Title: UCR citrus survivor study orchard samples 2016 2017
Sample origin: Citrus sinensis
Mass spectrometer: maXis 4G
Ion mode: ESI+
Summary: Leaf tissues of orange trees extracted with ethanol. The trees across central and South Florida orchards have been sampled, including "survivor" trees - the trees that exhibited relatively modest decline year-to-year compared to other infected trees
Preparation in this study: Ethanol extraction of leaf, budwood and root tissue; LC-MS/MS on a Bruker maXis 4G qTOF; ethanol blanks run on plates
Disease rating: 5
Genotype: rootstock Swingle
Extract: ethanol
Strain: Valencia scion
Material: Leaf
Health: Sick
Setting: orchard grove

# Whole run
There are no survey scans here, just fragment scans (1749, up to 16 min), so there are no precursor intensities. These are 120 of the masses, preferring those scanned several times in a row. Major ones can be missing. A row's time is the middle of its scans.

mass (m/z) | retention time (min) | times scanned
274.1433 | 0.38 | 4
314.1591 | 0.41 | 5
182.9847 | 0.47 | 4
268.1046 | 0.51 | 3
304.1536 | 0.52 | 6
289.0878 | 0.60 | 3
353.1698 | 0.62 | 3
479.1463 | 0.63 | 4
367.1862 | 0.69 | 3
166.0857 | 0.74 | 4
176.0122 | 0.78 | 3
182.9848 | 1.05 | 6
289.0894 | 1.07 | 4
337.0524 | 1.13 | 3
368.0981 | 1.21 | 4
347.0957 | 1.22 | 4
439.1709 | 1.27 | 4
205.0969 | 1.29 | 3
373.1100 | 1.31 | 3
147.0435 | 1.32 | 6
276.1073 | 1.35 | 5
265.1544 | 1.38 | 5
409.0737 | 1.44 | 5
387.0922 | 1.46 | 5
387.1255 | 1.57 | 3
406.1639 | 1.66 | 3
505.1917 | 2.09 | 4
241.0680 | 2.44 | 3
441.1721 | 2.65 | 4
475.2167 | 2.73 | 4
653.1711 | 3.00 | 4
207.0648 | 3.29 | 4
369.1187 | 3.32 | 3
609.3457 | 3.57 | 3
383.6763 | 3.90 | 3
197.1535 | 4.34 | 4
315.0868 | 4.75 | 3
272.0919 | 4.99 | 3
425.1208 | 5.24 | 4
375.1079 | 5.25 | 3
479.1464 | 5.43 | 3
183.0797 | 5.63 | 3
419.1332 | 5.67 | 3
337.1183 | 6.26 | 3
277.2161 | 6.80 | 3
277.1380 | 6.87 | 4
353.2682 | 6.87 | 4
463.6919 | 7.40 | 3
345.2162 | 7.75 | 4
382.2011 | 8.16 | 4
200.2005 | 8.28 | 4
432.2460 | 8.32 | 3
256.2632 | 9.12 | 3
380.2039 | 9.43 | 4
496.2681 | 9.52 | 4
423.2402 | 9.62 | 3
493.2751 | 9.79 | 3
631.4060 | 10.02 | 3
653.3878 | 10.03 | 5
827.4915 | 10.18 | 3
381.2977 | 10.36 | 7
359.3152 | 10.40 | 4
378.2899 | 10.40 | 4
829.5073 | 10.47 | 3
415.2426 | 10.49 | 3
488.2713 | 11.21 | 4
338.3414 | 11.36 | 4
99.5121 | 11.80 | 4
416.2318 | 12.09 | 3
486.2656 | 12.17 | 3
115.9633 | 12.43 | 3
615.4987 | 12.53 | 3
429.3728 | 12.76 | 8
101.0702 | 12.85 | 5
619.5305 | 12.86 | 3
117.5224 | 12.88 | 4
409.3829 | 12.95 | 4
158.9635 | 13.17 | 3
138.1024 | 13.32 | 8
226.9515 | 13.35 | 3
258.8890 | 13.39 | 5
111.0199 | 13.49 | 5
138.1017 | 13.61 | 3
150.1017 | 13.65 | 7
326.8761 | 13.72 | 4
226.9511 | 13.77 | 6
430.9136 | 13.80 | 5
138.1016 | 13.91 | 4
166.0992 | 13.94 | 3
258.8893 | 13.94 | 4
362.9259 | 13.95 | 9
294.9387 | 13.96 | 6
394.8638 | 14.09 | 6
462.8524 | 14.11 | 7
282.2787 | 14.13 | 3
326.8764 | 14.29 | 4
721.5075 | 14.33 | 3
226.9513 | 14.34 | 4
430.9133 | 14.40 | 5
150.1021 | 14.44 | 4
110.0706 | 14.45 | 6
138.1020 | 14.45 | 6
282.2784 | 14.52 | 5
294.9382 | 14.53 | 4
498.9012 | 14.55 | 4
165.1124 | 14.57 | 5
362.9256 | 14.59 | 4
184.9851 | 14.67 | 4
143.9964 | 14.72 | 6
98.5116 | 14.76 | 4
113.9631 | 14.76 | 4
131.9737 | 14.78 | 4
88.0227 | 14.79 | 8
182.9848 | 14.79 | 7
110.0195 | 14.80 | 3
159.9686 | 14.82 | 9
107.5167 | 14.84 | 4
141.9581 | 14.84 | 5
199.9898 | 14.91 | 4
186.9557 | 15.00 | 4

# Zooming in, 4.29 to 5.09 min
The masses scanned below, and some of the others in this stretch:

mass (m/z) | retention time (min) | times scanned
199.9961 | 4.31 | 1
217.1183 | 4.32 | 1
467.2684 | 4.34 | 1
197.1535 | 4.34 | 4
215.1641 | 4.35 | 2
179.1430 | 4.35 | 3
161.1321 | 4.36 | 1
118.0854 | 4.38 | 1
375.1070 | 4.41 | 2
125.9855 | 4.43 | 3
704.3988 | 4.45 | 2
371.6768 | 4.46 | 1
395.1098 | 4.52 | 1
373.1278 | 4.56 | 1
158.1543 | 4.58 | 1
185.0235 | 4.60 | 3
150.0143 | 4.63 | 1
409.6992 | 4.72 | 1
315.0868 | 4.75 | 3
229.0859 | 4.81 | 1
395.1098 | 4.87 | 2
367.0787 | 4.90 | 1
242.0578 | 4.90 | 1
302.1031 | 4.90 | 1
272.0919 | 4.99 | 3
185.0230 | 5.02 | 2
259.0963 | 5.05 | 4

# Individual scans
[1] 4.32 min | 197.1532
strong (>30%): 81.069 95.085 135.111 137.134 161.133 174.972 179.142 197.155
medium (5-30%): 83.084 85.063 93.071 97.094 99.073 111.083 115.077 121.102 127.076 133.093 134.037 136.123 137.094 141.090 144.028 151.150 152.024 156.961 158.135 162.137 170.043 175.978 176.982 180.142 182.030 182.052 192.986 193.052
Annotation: Ion formula C12H21O2+; adduct and structure open.

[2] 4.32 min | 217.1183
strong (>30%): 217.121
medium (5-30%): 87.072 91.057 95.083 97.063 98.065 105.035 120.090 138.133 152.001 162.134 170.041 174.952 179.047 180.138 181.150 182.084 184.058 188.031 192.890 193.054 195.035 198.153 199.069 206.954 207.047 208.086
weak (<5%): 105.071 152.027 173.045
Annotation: Ion formula C12H18NaO2+; adduct and structure open. Another ion of the same compound would help confirm this. Some main peaks are unassigned, so the spectrum may be mixed.

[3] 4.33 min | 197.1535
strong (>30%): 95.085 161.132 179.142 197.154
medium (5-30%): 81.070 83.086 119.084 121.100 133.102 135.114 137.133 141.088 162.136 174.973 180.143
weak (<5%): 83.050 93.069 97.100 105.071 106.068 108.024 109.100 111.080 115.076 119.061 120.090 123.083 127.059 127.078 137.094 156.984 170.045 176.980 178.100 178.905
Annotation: Ion formula C12H21O2+; adduct and structure open.
Fragment ions:
81.070 = C6H9+
83.086 = C6H11+
95.085 = C7H11+
119.084 = C9H11+
121.100 = C9H13+ (loss of C3H8O2)
133.102 = C10H13+
137.133 = C10H17+ (loss of C2H4O2)
161.132 = C12H17+ (loss of 2 H2O)
179.142 = C12H19O+ (loss of H2O)
197.154 = C12H21O2+ precursor

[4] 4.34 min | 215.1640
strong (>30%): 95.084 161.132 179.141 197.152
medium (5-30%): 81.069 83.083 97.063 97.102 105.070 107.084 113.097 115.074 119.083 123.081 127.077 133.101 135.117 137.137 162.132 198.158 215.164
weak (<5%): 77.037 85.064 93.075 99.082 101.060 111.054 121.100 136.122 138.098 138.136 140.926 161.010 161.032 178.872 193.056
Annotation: C12H23O3+; most likely C12H22O3 as [M+H]+. No structure assigned.
Fragment ions:
77.037 = C6H5+
81.069 = C6H9+
95.084 = C7H11+
97.063 = C6H9O+
97.102 = C7H13+
105.070 = C8H9+
113.097 = C7H13O+
115.074 = C6H11O2+
133.101 = C10H13+
135.117 = C10H15+
161.132 = C12H17+ (loss of 3 H2O)
197.152 = C12H21O2+ (loss of H2O)
215.164 = C12H23O3+ precursor

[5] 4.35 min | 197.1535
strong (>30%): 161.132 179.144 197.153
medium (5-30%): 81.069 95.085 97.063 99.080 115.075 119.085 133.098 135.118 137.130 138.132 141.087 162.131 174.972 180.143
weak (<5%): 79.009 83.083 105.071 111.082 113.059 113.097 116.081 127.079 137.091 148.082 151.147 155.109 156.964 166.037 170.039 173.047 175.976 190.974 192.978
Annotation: Elutes with scan 4, and together they fit one molecule, C12H22O3, as [M+H]+ there and [M+H-H2O]+ here. That would make the ion C12H21O2+.
Fragment ions:
81.069 = C6H9+
95.085 = C7H11+
99.080 = C6H11O+ (loss of C6H10O)
113.059 = C6H9O2+ (loss of C6H12)
113.097 = C7H13O+ (loss of C5H8O)
115.075 = C6H11O2+ (loss of C6H10)
119.085 = C9H11+
135.118 = C10H15+ (loss of C2H6O2)
161.132 = C12H17+ (loss of 2 H2O)
179.144 = C12H19O+ (loss of H2O)
197.153 = C12H21O2+ precursor

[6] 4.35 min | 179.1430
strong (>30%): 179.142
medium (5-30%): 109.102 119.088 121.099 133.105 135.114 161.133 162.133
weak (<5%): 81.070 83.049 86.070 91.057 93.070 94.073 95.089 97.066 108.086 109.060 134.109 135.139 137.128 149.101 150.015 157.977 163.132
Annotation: Elutes with scan 4, and together they fit one molecule, C12H22O3, as [M+H]+ there and [M+H-2H2O]+ here. So this ion is probably C12H19O+.

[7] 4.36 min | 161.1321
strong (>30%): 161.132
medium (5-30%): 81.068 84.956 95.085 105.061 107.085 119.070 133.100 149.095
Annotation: Tentative composition C12H17+.
Fragment ions:
81.068 = C6H9+ (loss of C6H8)
95.085 = C7H11+ (loss of C5H6)
107.085 = C8H11+ (loss of C4H6)
133.100 = C10H13+ (loss of C2H4)
161.132 = C12H17+ precursor

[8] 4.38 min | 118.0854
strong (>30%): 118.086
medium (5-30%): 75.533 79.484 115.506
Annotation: Tentative composition C5H12NO2+. A better scan would help confirm this.

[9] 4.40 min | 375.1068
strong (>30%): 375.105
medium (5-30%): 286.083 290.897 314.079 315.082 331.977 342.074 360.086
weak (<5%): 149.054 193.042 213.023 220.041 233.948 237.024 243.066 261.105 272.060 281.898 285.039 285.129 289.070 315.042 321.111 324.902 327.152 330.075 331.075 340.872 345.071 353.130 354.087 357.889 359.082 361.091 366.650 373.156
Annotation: C19H19O8+; most likely C19H18O8 as [M+H]+. No structure assigned.

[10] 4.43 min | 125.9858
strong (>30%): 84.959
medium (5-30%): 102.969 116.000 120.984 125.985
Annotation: Likely calcium adduct ion: CaC3H4NO2+.

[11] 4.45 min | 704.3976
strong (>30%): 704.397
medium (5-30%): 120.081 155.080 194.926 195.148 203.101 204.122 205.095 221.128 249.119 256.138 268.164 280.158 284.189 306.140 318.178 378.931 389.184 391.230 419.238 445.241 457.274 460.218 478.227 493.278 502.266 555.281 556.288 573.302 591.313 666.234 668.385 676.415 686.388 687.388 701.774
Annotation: C34H54N7O9+; most likely C34H53N7O9 as [M+H]+. No structure assigned. A better scan would help confirm this.
Fragment ions:
120.081 = C8H10N+
155.080 = C7H11N2O2+
195.148 = C11H19N2O+
221.128 = C12H17N2O2+
249.119 = C8H17N4O5+
268.164 = C13H22N3O3+
306.140 = C10H20N5O6+
389.184 = C19H25N4O5+
502.266 = C25H36N5O6+
686.388 = C34H52N7O8+ (loss of H2O)
704.397 = C34H54N7O9+ precursor

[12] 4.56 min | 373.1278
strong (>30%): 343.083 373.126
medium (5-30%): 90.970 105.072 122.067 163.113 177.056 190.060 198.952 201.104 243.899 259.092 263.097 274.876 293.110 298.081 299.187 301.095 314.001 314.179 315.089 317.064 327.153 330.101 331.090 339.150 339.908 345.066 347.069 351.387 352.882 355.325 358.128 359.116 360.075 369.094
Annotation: Ion formula C20H21O7+; adduct and structure open. A better scan would help confirm this.

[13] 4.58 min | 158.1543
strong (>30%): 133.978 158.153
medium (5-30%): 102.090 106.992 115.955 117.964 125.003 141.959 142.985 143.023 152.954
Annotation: Tentative composition C9H20NO+. A better scan would help confirm this.

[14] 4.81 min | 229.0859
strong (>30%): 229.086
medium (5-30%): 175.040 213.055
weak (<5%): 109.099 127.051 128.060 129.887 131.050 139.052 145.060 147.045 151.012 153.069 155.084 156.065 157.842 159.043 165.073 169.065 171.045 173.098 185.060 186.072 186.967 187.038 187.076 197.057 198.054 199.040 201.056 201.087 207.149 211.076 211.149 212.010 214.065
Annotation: C14H13O3+; most likely C14H12O3 as [M+H]+. No structure assigned.
Ranked candidates for C14H12O3 [M+H]+:
Seselin, CC1(C)C=Cc2c(ccc3ccc(=O)oc23)O1: 0.09
Xanthyletin, CC1(C)C=Cc2cc3ccc(=O)oc3cc2O1: 0.09
something else: 0.82
Fragment ions:
131.050 = C9H7O+ (loss of C5H6O2)
147.045 = C9H7O2+ (loss of C5H6O)
153.069 = C12H9+ (loss of C2H4O3)
155.084 = C12H11+ (loss of C2H2O3)
159.043 = C10H7O2+ (loss of C4H6O)
169.065 = C12H9O+ (loss of C2H4O2)
171.045 = C11H7O2+ (loss of C3H6O)
175.040 = C10H7O3+ (loss of C4H6)
185.060 = C12H9O2+ (loss of C2H4O)
187.038 = C11H7O3+ (loss of C3H6)
187.076 = C12H11O2+ (loss of C2H2O)
199.040 = C12H7O3+ (loss of C2H6)
211.076 = C14H11O2+ (loss of H2O)
213.055 = C13H9O3+ (loss of CH4)
229.086 = C14H13O3+ precursor

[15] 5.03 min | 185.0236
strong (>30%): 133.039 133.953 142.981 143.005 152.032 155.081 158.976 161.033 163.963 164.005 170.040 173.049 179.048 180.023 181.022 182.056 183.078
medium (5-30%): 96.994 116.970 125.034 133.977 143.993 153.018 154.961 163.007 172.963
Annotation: Tentative composition C11H5O3+. Another ion of the same compound would help confirm this. Some main peaks are unassigned, so the spectrum may be mixed.

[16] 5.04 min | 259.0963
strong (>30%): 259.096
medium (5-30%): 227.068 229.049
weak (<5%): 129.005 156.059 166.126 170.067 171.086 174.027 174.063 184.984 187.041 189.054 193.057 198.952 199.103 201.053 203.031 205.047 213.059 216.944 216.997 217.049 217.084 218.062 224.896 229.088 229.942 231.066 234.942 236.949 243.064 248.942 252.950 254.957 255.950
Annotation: Ion formula C15H15O4+; adduct and structure open.
Ranked candidates for C15H14O4 [M+H]+:
Xanthoxyletin, COc1c2c(cc3oc(=O)ccc13)OC(C)(C)C=C2: 0.07
Alloxanthoxyletin, COc1cc2oc(=O)ccc2c2c1C=CC(C)(C)O2: 0.04
something else: 0.89
Fragment ions:
189.054 = C11H9O3+ (loss of C4H6O)
201.053 = C12H9O3+ (loss of C3H6O)
217.049 = C12H9O4+ (loss of C3H6)
217.084 = C13H13O3+ (loss of C2H2O)
229.049 = C13H9O4+ (loss of C2H6)
231.066 = C13H11O4+ (loss of C2H4)
243.064 = C14H11O4+ (loss of CH4)
259.096 = C15H15O4+ precursor

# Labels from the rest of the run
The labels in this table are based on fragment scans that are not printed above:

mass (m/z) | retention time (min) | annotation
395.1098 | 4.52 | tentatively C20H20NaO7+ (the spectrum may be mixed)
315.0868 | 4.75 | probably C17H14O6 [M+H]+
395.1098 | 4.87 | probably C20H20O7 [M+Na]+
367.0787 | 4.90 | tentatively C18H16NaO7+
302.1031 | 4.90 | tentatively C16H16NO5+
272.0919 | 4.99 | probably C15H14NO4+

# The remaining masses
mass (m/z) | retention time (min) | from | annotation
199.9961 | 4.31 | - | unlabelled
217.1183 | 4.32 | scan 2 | probably C12H18NaO2+ (the spectrum may be mixed)
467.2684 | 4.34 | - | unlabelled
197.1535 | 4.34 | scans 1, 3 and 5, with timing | probably [M+H-H2O]+ of the molecule that gives 215.1641 (C12H22O3)
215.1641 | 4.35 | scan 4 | probably C12H22O3 [M+H]+
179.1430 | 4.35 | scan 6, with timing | probably [M+H-2H2O]+ of the molecule that gives 215.1641 (C12H22O3)
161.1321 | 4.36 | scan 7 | tentatively C12H17+
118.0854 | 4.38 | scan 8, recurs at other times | tentatively C5H12NO2+ (perhaps background, or a peak's tail)
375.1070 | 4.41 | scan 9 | probably C19H18O8 [M+H]+
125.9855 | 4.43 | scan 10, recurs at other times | probably a calcium adduct ion (perhaps background, or a peak's tail)
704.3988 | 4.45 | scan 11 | probably C34H53N7O9 [M+H]+
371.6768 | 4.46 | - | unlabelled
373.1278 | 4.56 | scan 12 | probably C20H21O7+
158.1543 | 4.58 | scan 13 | tentatively C9H20NO+
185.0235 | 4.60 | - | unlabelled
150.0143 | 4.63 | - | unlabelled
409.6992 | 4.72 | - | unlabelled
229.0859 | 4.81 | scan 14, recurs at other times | probably C14H12O3 [M+H]+ (perhaps background, or a peak's tail)
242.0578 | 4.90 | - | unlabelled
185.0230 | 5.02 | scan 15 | tentatively C11H5O3+ (the spectrum may be mixed)
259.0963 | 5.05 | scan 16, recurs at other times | C15H15O4+ (perhaps background, or a peak's tail)

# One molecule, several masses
- At 4.35 min, 3 masses probably come from one molecule, C12H22O3: 215.1641 [M+H]+, 197.1535 [M+H-H2O]+ and 179.1430 [M+H-2H2O]+.